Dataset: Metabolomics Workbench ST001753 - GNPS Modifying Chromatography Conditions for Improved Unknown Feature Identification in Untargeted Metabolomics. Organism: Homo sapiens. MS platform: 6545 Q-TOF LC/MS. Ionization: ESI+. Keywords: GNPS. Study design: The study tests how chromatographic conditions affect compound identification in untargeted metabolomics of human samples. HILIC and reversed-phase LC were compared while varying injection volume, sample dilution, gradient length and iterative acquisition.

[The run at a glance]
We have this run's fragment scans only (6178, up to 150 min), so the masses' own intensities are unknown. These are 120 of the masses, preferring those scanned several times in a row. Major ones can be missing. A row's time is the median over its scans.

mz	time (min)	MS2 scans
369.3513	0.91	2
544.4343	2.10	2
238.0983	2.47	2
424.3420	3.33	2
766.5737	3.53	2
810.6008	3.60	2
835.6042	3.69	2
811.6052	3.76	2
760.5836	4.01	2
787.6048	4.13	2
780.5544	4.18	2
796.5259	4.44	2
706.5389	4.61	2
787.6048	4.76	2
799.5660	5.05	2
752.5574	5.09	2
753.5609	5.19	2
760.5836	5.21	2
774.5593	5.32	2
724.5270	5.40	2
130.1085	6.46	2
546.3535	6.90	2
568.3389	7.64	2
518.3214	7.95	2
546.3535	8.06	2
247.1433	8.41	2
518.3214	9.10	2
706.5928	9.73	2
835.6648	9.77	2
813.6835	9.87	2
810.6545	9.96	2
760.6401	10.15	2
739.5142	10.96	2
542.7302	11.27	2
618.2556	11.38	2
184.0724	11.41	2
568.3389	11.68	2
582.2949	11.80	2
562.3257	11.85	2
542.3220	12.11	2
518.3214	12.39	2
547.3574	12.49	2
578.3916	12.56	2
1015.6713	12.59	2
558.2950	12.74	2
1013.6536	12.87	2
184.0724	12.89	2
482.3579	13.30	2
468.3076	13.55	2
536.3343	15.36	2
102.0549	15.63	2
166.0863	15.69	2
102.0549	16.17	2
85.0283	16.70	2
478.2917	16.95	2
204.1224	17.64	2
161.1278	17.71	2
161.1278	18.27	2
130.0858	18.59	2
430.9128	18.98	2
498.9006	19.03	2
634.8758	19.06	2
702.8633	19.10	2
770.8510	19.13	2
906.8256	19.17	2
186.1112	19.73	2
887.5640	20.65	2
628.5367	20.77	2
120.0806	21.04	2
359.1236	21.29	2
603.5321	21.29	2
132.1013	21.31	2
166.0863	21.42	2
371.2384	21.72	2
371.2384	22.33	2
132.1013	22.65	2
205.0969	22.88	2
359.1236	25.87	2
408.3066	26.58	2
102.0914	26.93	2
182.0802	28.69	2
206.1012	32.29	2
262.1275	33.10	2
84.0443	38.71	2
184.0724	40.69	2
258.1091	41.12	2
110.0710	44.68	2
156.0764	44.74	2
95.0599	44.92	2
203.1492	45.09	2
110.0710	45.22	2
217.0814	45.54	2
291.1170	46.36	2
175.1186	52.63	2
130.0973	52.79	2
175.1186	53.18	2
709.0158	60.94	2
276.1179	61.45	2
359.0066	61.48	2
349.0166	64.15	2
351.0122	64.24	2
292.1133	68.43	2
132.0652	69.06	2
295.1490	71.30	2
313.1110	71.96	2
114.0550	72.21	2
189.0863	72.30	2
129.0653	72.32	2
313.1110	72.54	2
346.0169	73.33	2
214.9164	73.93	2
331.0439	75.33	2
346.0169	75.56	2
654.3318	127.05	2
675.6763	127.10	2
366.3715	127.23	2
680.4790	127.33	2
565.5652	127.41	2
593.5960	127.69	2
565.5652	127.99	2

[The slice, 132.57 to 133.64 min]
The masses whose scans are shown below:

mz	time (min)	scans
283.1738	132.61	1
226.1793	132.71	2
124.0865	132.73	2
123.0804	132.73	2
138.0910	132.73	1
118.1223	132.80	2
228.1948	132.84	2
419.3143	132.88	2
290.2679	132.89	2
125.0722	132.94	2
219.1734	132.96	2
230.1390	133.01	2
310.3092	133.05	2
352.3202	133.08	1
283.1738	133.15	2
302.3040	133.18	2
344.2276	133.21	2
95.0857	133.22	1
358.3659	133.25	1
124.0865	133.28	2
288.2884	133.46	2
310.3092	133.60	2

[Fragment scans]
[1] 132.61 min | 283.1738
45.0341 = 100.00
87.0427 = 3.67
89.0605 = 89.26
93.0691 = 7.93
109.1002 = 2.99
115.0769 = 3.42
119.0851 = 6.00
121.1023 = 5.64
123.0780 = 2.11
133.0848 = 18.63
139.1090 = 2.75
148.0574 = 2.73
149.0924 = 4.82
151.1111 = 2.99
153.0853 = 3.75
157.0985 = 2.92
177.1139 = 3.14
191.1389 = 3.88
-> [M+H]+ of C12H26O7: Hexaethylene glycol, OCCOCCOCCOCCOCCOCCO.
Peak formulas, by exact mass:
45.0341 C2H5O+
89.0605 C4H9O2+ from *CCOCCO
93.0691 C7H9+
119.0851 C9H11+
133.0848 C6H13O3+ from *CCOCCOCCO
Structure candidates for C12H26O7 [M+H]+, most likely first:
Hexaethylene glycol, OCCOCCOCCOCCOCCOCCO, p=0.93
none of these, p=0.07

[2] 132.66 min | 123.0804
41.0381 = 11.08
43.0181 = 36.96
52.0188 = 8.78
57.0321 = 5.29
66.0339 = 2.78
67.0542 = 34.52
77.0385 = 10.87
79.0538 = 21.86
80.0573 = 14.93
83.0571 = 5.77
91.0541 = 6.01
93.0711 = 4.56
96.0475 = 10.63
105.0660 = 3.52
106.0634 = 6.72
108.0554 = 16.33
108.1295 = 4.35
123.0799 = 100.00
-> Ion formula C8H11O+; adduct and structure open.
Peak formulas, by exact mass:
41.0381 C3H5+ loss of C5H6O
43.0181 C2H3O+ loss of C6H8
67.0542 C5H7+ loss of C3H4O
77.0385 C6H5+ loss of C2H6O
79.0538 C6H7+ loss of C2H4O
91.0541 C7H7+ loss of CH4O
123.0799 precursor

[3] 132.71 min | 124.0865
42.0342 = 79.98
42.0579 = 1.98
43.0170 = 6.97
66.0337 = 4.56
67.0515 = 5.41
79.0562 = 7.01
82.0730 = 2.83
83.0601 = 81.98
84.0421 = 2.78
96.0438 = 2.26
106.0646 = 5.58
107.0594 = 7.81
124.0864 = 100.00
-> Ion formula C6H10N3+; adduct and structure open.
Peak formulas, by exact mass:
42.0342 C2H4N+ loss of C4H6N2
66.0337 C4H4N+ loss of C2H6N2
83.0601 C4H7N2+ loss of C2H3N
107.0594 C6H7N2+ loss of NH3
124.0864 precursor

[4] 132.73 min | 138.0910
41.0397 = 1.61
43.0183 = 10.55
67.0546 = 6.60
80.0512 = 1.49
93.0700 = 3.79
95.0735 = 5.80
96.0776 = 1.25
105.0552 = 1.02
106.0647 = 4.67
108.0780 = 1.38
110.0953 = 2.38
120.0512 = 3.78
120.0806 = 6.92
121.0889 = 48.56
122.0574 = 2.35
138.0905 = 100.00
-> Ion formula C8H12NO+; adduct and structure open.
Peak formulas, by exact mass:
43.0183 C2H3O+ loss of C6H9N
67.0546 C5H7+ loss of C3H5NO
93.0700 C7H9+ loss of CH3NO
106.0647 C7H8N+ loss of CH4O
110.0953 C7H12N+ loss of CO
120.0806 C8H10N+ loss of H2O
121.0889 C8H11N+•
138.0905 precursor
Structure candidates, most likely first:
2,4,6-Trimethylpyridine 1-oxide, Cc1cc(C)[n+]([O-])c(C)c1 as [M+H]+, p=0.17
1-hydroxy-3,4,5-trimethylpyridin-1-ium, Cc1c[n+](O)cc(C)c1C as [M]+, p=0.09
1-hydroxy-2,3,4-trimethylpyridin-1-ium, Cc1cc[n+](O)c(C)c1C as [M]+, p=0.09
1-hydroxy-2,3,6-trimethylpyridin-1-ium, Cc1ccc(C)[n+](O)c1C as [M]+, p=0.08
2,4,5-trimethyl-1-oxidopyridin-1-ium, Cc1cc(C)[n+]([O-])cc1C as [M+H]+, p=0.04
none of these, p=0.53

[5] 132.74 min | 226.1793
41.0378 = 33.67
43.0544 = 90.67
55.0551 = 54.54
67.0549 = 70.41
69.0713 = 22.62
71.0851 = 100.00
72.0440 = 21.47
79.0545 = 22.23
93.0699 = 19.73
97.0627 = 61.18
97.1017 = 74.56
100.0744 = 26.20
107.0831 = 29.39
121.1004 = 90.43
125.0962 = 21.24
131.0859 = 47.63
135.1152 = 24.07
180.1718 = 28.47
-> Ion formula C13H24NO2+; adduct and structure open.
Peak formulas, by exact mass:
41.0378 C3H5+ loss of C10H19NO2
43.0544 C3H7+ loss of C10H17NO2
55.0551 C4H7+ loss of C9H17NO2
67.0549 C5H7+ loss of C8H17NO2
71.0851 C5H11+ loss of C8H13NO2
72.0440 C3H6NO+ loss of C10H18O
79.0545 C6H7+ loss of C7H17NO2
93.0699 C7H9+ loss of C6H15NO2
97.1017 C7H13+ loss of C6H11NO2
121.1004 C9H13+ loss of C4H11NO2
125.0962 C8H13O+ loss of C5H11NO
131.0859 C10H11+

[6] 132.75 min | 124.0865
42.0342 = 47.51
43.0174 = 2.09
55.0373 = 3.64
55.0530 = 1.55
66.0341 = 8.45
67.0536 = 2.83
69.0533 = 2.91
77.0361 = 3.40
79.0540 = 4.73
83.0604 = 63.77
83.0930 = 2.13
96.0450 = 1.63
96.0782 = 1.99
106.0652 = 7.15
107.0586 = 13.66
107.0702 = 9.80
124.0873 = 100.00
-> Tentative composition C6H10N3+. The call may need more than this one scan.
Peak formulas, by exact mass:
42.0342 C2H4N+ loss of C4H6N2
66.0341 C4H4N+ loss of C2H6N2
67.0536 C5H7+ loss of CH3N3
83.0604 C4H7N2+ loss of C2H3N
124.0873 precursor

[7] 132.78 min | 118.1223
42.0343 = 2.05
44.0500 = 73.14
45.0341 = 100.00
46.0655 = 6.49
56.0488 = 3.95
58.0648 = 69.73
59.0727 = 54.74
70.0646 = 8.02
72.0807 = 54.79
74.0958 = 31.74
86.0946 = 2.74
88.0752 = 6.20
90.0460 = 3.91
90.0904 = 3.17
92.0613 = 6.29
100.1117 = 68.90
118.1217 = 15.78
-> Neutral formula C6H15NO ([M+H]+); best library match N,N-Diethylethanolamine, SMILES CCN(CC)CCO.
Peak formulas, by exact mass:
44.0500 C2H6N+ loss of C4H10O
45.0341 C2H5O+ loss of C4H11N
46.0655 C2H8N+ loss of C4H8O
56.0488 C3H6N+
58.0648 C3H8N+ loss of C3H8O
70.0646 C4H8N+
72.0807 C4H10N+ loss of C2H6O
74.0958 C4H12N+ loss of C2H4O
100.1117 C6H14N+ loss of H2O
118.1217 precursor

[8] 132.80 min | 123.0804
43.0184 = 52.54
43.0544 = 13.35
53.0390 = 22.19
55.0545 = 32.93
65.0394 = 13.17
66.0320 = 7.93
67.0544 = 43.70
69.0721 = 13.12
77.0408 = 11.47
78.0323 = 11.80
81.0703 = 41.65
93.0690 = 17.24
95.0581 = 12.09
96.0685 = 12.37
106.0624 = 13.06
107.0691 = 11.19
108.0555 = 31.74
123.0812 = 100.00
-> Ion C8H11O+, likely [M+H]+ of C8H10O; structure open.
Peak formulas, by exact mass:
43.0184 C2H3O+ loss of C6H8
43.0544 C3H7+ loss of C5H4O
53.0390 C4H5+ loss of C4H6O
55.0545 C4H7+ loss of C4H4O
65.0394 C5H5+ loss of C3H6O
67.0544 C5H7+ loss of C3H4O
81.0703 C6H9+ loss of C2H2O
93.0690 C7H9+ loss of CH2O
123.0812 precursor

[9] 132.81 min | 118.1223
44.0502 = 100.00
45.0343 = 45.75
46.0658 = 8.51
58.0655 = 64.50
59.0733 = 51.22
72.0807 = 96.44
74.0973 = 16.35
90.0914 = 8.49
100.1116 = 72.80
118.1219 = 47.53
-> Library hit: N,N-Diethylethanolamine; C6H15NO; [M+H]+; CCN(CC)CCO.
Peak formulas, by exact mass:
44.0502 C2H6N+ loss of C4H10O
45.0343 C2H5O+ loss of C4H11N
46.0658 C2H8N+ loss of C4H8O
58.0655 C3H8N+ loss of C3H8O
72.0807 C4H10N+ loss of C2H6O
100.1116 C6H14N+ loss of H2O
118.1219 precursor

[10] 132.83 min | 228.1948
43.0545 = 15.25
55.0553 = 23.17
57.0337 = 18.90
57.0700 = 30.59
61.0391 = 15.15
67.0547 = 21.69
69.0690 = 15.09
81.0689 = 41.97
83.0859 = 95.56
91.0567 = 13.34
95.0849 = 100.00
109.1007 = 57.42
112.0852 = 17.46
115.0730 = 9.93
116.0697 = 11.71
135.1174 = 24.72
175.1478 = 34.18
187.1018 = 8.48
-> Ion formula C13H26NO2+; adduct and structure open.
Peak formulas, by exact mass:
43.0545 C3H7+ loss of C10H19NO2
57.0337 C3H5O+ loss of C10H21NO
57.0700 C4H9+ loss of C9H17NO2
67.0547 C5H7+ loss of C8H19NO2
69.0690 C5H9+ loss of C8H17NO2
81.0689 C6H9+ loss of C7H17NO2
83.0859 C6H11+ loss of C7H15NO2
95.0849 C7H11+ loss of C6H15NO2
109.1007 C8H13+ loss of C5H13NO2
116.0697 C5H10NO2+ loss of C8H16
135.1174 C10H15+
175.1478 C13H19+ loss of 2 H2O + NH3

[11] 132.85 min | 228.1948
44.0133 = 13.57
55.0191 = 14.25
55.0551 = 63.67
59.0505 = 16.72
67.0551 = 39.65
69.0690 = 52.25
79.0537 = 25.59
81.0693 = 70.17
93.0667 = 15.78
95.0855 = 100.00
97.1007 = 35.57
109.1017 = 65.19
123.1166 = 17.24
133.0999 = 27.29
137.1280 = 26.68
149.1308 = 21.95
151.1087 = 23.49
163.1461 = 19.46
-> Ion formula C13H26NO2+; adduct and structure open.
Peak formulas, by exact mass:
44.0133 CH2NO+ loss of C12H24O
55.0551 C4H7+ loss of C9H19NO2
67.0551 C5H7+ loss of C8H19NO2
69.0690 C5H9+ loss of C8H17NO2
79.0537 C6H7+
81.0693 C6H9+ loss of C7H17NO2
95.0855 C7H11+ loss of C6H15NO2
97.1007 C7H13+ loss of C6H13NO2
109.1017 C8H13+ loss of C5H13NO2
123.1166 C9H15+ loss of C4H11NO2
Structure candidates for C13H25NO2 [M+H]+, most likely first:
13-aminotridec-8-enoic acid, NCCCCC=CCCCCCCC(=O)O, p=0.18
none of these, p=0.82

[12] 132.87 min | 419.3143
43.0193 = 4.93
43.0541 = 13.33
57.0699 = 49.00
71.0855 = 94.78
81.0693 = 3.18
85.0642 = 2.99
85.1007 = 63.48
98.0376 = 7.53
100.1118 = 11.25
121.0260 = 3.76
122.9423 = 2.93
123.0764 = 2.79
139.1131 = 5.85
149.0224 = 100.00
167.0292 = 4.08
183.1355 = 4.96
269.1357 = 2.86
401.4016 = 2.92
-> [M+H]+, C26H42O4, CC(CCOC(=O)c1ccccc1C(=O)OCCC(C)CC(C)(C)C)CC(C)(C)C, Bis(3,5,5-trimethylhexyl) phthalate [level 2] Stereochemistry is not determined.
Peak formulas, by exact mass:
43.0541 C3H7+
57.0699 C4H9+
71.0855 C5H11+
85.1007 C6H13+
149.0224 C8H5O3+

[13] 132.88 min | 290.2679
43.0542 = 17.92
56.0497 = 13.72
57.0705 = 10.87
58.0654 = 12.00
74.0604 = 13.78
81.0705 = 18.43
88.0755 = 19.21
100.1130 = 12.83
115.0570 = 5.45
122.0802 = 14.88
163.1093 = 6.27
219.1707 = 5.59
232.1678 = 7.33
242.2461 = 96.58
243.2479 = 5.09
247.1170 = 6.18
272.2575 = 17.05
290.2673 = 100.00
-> Ion formula C16H36NO3+; adduct and structure open.
Peak formulas, by exact mass:
43.0542 C3H7+
56.0497 C3H6N+
57.0705 C4H9+
58.0654 C3H8N+
74.0604 C3H8NO+
81.0705 C6H9+
88.0755 C4H10NO+
122.0802 C4H12NO3+ loss of C12H24
242.2461 C15H32NO+ loss of CH4O2
272.2575 C16H34NO2+ loss of H2O
290.2673 precursor

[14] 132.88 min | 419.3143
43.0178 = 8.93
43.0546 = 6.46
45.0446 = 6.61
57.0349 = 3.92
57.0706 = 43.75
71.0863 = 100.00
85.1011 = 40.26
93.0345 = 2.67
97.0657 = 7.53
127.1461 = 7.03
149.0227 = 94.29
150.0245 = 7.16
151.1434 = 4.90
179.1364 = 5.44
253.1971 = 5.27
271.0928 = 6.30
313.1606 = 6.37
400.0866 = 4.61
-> [M+H]+ of Bis(3,5,5-trimethylhexyl) phthalate (C26H42O4); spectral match. CC(CCOC(=O)c1ccccc1C(=O)OCCC(C)CC(C)(C)C)CC(C)(C)C Stereochemistry is not determined.
Peak formulas, by exact mass:
43.0546 C3H7+
57.0706 C4H9+
71.0863 C5H11+
85.1011 C6H13+
149.0227 C8H5O3+

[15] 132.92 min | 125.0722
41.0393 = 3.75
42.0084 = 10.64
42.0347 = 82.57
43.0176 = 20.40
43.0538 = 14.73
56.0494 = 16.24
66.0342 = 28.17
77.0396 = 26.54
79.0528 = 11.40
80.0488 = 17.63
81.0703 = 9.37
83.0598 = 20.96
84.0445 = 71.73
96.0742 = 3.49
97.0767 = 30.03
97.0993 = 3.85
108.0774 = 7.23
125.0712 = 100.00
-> Mass differences fit CO to 97.0767. Fragments with one fitting formula: 97.0767 C5H9N2+, 84.0445 C4H6NO+, 83.0598 C4H7N2+, 81.0703 C6H9+, 66.0342 C4H4N+, 56.0494 C3H6N+, 43.0538 C3H7+, 43.0176 C2H3O+, 42.0347 C2H4N+. Possible markers: 84.0445 (glutamate or glutamine fragment).

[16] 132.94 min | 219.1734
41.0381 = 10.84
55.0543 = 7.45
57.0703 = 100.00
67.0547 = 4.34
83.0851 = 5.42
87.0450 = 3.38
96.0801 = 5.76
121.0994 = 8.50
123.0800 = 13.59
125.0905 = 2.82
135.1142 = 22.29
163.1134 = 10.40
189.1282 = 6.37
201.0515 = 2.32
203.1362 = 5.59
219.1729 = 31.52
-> Ion formula C15H23O+; adduct and structure open.
Peak formulas, by exact mass:
41.0381 C3H5+ loss of C12H18O
55.0543 C4H7+ loss of C11H16O
57.0703 C4H9+ loss of C11H14O
67.0547 C5H7+ loss of C10H16O
83.0851 C6H11+ loss of C9H12O
123.0800 C8H11O+ loss of C7H12
189.1282 C13H17O+ loss of C2H6
219.1729 precursor
Structure candidates for C15H22O [M+H]+, most likely first:
C=C1C=C(C(C)(C)C)C(=O)C(C(C)(C)C)=C1, p=0.08
3,5-Di-tert-butylbenzaldehyde, CC(C)(C)c1cc(C=O)cc(C(C)(C)C)c1, p=0.05
none of these, p=0.87

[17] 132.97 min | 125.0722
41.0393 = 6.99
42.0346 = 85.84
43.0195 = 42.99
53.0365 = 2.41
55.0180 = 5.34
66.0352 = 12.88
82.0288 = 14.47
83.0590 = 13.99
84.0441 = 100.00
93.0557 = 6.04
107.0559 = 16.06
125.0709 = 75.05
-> Ion formula C6H9N2O+; adduct and structure open.
Peak formulas, by exact mass:
41.0393 C3H5+ loss of C3H4N2O
42.0346 C2H4N+ loss of C4H5NO
55.0180 C3H3O+ loss of C3H6N2
82.0288 C4H4NO+ loss of C2H5N
84.0441 C4H6NO+ loss of C2H3N
125.0709 precursor

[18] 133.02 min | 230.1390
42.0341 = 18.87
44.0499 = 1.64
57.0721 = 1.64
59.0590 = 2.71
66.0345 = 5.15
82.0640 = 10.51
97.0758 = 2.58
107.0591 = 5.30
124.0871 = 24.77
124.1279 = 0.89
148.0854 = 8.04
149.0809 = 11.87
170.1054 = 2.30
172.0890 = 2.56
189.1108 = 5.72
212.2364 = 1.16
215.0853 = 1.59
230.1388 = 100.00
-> Ion formula C12H16N5+; adduct and structure open.
Peak formulas, by exact mass:
42.0341 C2H4N+ loss of C10H12N4
44.0499 C2H6N+ loss of C10H10N4
66.0345 C4H4N+ loss of C8H12N4
82.0640 C5H8N+ loss of C7H8N4
97.0758 C5H9N2+ loss of C7H7N3
124.0871 C6H10N3+ loss of C6H6N2
149.0809 C7H9N4+ loss of C5H7N
230.1388 precursor

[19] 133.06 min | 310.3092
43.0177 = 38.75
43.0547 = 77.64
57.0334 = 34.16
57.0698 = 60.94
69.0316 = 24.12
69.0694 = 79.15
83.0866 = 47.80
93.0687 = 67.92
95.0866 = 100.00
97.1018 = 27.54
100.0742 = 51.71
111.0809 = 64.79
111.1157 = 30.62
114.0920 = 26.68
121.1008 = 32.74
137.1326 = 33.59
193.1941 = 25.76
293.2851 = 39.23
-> Ion formula C20H40NO+; adduct and structure open.
Peak formulas, by exact mass:
43.0177 C2H3O+
43.0547 C3H7+
57.0334 C3H5O+
57.0698 C4H9+
69.0694 C5H9+
93.0687 C7H9+
97.1018 C7H13+
111.0809 C7H11O+ loss of C13H29N
111.1157 C8H15+ loss of C12H25NO
114.0920 C6H12NO+ loss of C14H28
121.1008 C9H13+
137.1326 C10H17+ loss of C10H23NO
193.1941 C14H25+ loss of C6H15NO
293.2851 C20H37O+ loss of NH3

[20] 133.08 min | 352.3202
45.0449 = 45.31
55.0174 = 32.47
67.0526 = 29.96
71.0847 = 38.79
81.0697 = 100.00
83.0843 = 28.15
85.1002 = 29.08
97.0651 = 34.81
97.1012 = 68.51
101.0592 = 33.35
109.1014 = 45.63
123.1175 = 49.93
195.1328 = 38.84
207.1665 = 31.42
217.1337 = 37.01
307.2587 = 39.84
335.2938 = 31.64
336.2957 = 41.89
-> Ion formula C22H42NO2+; adduct and structure open.
Peak formulas, by exact mass:
55.0174 C3H3O+
71.0847 C5H11+
81.0697 C6H9+
85.1002 C6H13+
97.0651 C6H9O+
97.1012 C7H13+
101.0592 C5H9O2+
109.1014 C8H13+
123.1175 C9H15+
335.2938 C22H39O2+ loss of NH3

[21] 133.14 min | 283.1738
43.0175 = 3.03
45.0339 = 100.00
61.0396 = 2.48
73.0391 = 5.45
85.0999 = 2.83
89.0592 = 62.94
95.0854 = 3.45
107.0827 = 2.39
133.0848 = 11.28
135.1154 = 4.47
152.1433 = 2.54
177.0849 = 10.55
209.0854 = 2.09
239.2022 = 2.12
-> [M+H]+ of C12H26O7: Hexaethylene glycol, OCCOCCOCCOCCOCCOCCO.
Peak formulas, by exact mass:
45.0339 C2H5O+
89.0592 C4H9O2+ from *CCOCCO
133.0848 C6H13O3+ from *CCOCCOCCO
Structure candidates for C12H26O7 [M+H]+, most likely first:
Hexaethylene glycol, OCCOCCOCCOCCOCCOCCO, p=0.95
none of these, p=0.05

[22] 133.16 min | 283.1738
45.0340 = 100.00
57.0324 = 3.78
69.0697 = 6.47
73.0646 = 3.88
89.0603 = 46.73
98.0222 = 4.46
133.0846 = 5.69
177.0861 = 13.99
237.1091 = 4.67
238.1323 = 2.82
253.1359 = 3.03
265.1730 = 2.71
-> [M+H]+ of C12H26O7: Hexaethylene glycol, OCCOCCOCCOCCOCCOCCO.
Peak formulas, by exact mass:
45.0340 C2H5O+
69.0697 C5H9+
89.0603 C4H9O2+ from *CCOCCO
Structure candidates for C12H26O7 [M+H]+, most likely first:
Hexaethylene glycol, OCCOCCOCCOCCOCCOCCO, p=0.94
none of these, p=0.06

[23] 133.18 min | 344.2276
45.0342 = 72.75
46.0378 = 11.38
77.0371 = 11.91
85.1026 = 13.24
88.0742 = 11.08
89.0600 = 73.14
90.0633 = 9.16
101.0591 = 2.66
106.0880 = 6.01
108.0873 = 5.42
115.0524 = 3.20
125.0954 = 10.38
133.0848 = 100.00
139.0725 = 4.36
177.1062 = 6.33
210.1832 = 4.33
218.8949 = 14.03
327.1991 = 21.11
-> Tentative composition C14H34NO8+. The call may need more than this one scan.
Peak formulas, by exact mass:
45.0342 C2H5O+
89.0600 C4H9O2+
125.0954 C8H13O+
133.0848 C6H13O3+
327.1991 C14H31O8+ loss of NH3
Structure candidates for C14H30O8 [M+NH4]+, most likely first:
heptaethylene glycol, OCCOCCOCCOCCOCCOCCOCCO, p=0.51
none of these, p=0.49

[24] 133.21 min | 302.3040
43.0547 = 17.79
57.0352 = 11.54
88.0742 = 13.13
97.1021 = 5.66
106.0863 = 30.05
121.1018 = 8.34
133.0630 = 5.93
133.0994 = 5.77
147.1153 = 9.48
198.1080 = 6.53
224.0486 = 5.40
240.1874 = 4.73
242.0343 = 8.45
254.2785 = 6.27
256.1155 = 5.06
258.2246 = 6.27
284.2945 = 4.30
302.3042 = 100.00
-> Ion formula C18H40NO2+; adduct and structure open.

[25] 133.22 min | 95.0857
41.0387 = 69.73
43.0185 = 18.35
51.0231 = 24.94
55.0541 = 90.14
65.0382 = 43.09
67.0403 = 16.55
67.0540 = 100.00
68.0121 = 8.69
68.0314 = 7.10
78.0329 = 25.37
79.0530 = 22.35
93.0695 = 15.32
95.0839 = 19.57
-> Ion formula C7H11+; adduct and structure open.
Peak formulas, by exact mass:
41.0387 C3H5+ loss of C4H6
51.0231 C4H3+ loss of C3H8
55.0541 C4H7+ loss of C3H4
65.0382 C5H5+ loss of C2H6
67.0540 C5H7+ loss of C2H4

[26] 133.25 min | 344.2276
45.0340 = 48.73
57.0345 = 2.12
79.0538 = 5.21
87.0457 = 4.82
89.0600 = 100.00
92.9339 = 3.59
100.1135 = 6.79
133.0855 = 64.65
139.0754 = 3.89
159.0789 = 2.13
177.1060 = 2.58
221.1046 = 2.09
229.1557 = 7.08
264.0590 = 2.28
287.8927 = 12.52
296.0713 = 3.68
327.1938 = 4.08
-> [M+NH4]+ of C14H30O8: heptaethylene glycol, OCCOCCOCCOCCOCCOCCOCCO.
Peak formulas, by exact mass:
45.0340 C2H5O+
79.0538 C6H7+
89.0600 C4H9O2+ from *CCOCCO
133.0855 C6H13O3+ from *CCOCCOCCO
Structure candidates for C14H30O8 [M+NH4]+, most likely first:
heptaethylene glycol, OCCOCCOCCOCCOCCOCCOCCO, p=0.93
none of these, p=0.07

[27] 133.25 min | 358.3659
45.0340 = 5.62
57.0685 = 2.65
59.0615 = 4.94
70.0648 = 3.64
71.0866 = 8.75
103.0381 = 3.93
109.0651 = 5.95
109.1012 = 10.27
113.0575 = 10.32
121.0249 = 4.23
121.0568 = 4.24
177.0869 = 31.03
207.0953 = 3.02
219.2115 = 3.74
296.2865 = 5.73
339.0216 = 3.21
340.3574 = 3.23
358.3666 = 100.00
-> Fragments with one fitting formula: 109.1012 C8H13+, 109.0651 C7H9O+, 103.0381 C4H7O3+, 70.0648 C4H8N+, 45.0340 C2H5O+.

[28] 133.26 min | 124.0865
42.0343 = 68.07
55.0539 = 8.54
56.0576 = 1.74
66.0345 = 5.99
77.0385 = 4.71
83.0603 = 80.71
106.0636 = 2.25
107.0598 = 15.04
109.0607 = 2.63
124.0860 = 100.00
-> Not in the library, but it fragments like 2,3,5-Trimethylpyrazine (Cc1cnc(C)c(C)n1) offset by +0.9952 = +N -CH. (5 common, 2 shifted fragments) That gives C6H9N3 ([M+H]+). Treat the relationship as a lead only.
Peak formulas, by exact mass:
42.0343 C2H4N+ loss of C4H6N2
55.0539 C4H7+ loss of C2H3N3
66.0345 C4H4N+ loss of C2H6N2
83.0603 C4H7N2+ loss of C2H3N
107.0598 C6H7N2+ loss of NH3
124.0860 precursor

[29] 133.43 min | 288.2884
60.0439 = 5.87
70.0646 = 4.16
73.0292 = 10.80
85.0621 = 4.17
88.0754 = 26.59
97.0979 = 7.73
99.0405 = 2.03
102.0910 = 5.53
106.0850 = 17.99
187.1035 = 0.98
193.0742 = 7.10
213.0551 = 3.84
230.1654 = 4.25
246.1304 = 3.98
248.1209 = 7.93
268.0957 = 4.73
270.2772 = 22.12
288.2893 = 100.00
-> Ion C17H38NO2+, likely [M+H]+ of C17H37NO2; structure open.
Peak formulas, by exact mass:
60.0439 C2H6NO+
70.0646 C4H8N+
73.0292 C3H5O2+
88.0754 C4H10NO+
102.0910 C5H12NO+ loss of C12H26O
270.2772 C17H36NO+ loss of H2O
288.2893 precursor

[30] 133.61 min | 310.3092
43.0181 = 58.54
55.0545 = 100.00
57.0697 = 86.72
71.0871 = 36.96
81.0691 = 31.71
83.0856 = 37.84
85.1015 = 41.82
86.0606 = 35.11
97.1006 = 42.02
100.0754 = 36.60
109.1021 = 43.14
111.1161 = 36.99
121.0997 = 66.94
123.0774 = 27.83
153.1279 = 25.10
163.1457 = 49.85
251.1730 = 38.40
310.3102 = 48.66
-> Ion formula C20H40NO+; adduct and structure open.
Peak formulas, by exact mass:
43.0181 C2H3O+
55.0545 C4H7+
57.0697 C4H9+
81.0691 C6H9+
83.0856 C6H11+
85.1015 C6H13+
86.0606 C4H8NO+
97.1006 C7H13+
100.0754 C5H10NO+
111.1161 C8H15+ loss of C12H25NO
153.1279 C10H17O+ loss of C10H23N
310.3102 precursor

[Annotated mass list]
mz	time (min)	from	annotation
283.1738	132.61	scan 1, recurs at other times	Hexaethylene glycol, C12H26O7 [M+H]+, usually a lab contaminant (perhaps background, or a peak's tail)
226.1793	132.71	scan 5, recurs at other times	C13H24NO2+ (perhaps background, or a peak's tail)
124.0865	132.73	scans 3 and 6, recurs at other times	C6H10N3+ (perhaps background, or a peak's tail)
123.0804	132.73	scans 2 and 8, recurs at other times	probably C8H10O [M+H]+ (perhaps background, or a peak's tail)
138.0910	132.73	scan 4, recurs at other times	C8H12NO+ (perhaps background, or a peak's tail)
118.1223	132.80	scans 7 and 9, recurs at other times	putatively N,N-Diethylethanolamine, C6H15NO [M+H]+, usually a lab contaminant (perhaps background, or a peak's tail)
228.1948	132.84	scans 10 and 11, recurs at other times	C13H26NO2+ (perhaps background, or a peak's tail)
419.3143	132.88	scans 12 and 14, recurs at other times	putatively Bis(3,5,5-trimethylhexyl) phthalate or an isomer, C26H42O4 [M+H]+, usually a lab contaminant (perhaps background, or a peak's tail)
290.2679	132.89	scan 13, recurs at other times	C16H36NO3+ (perhaps background, or a peak's tail)
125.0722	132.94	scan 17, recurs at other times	C6H9N2O+ (perhaps background, or a peak's tail)
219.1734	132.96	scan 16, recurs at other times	C15H23O+ (perhaps background, or a peak's tail)
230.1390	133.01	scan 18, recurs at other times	C12H16N5+ (perhaps background, or a peak's tail)
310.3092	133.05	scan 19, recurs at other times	C20H40NO+ (perhaps background, or a peak's tail)
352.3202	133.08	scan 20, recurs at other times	C22H42NO2+ (perhaps background, or a peak's tail)
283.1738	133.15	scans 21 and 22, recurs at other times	Hexaethylene glycol, C12H26O7 [M+H]+, usually a lab contaminant (perhaps background, or a peak's tail)
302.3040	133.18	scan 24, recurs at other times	probably C18H40NO2+ (perhaps background, or a peak's tail)
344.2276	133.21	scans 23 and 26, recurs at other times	heptaethylene glycol, C14H30O8 [M+NH4]+, usually a lab contaminant (perhaps background, or a peak's tail)
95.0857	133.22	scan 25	C7H11+
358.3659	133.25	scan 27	no label
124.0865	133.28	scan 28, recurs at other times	probably C6H9N3 [M+H]+ (perhaps background, or a peak's tail)
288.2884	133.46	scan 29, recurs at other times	probably C17H37NO2 [M+H]+ (perhaps background, or a peak's tail)
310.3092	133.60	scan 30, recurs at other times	C20H40NO+ (perhaps background, or a peak's tail)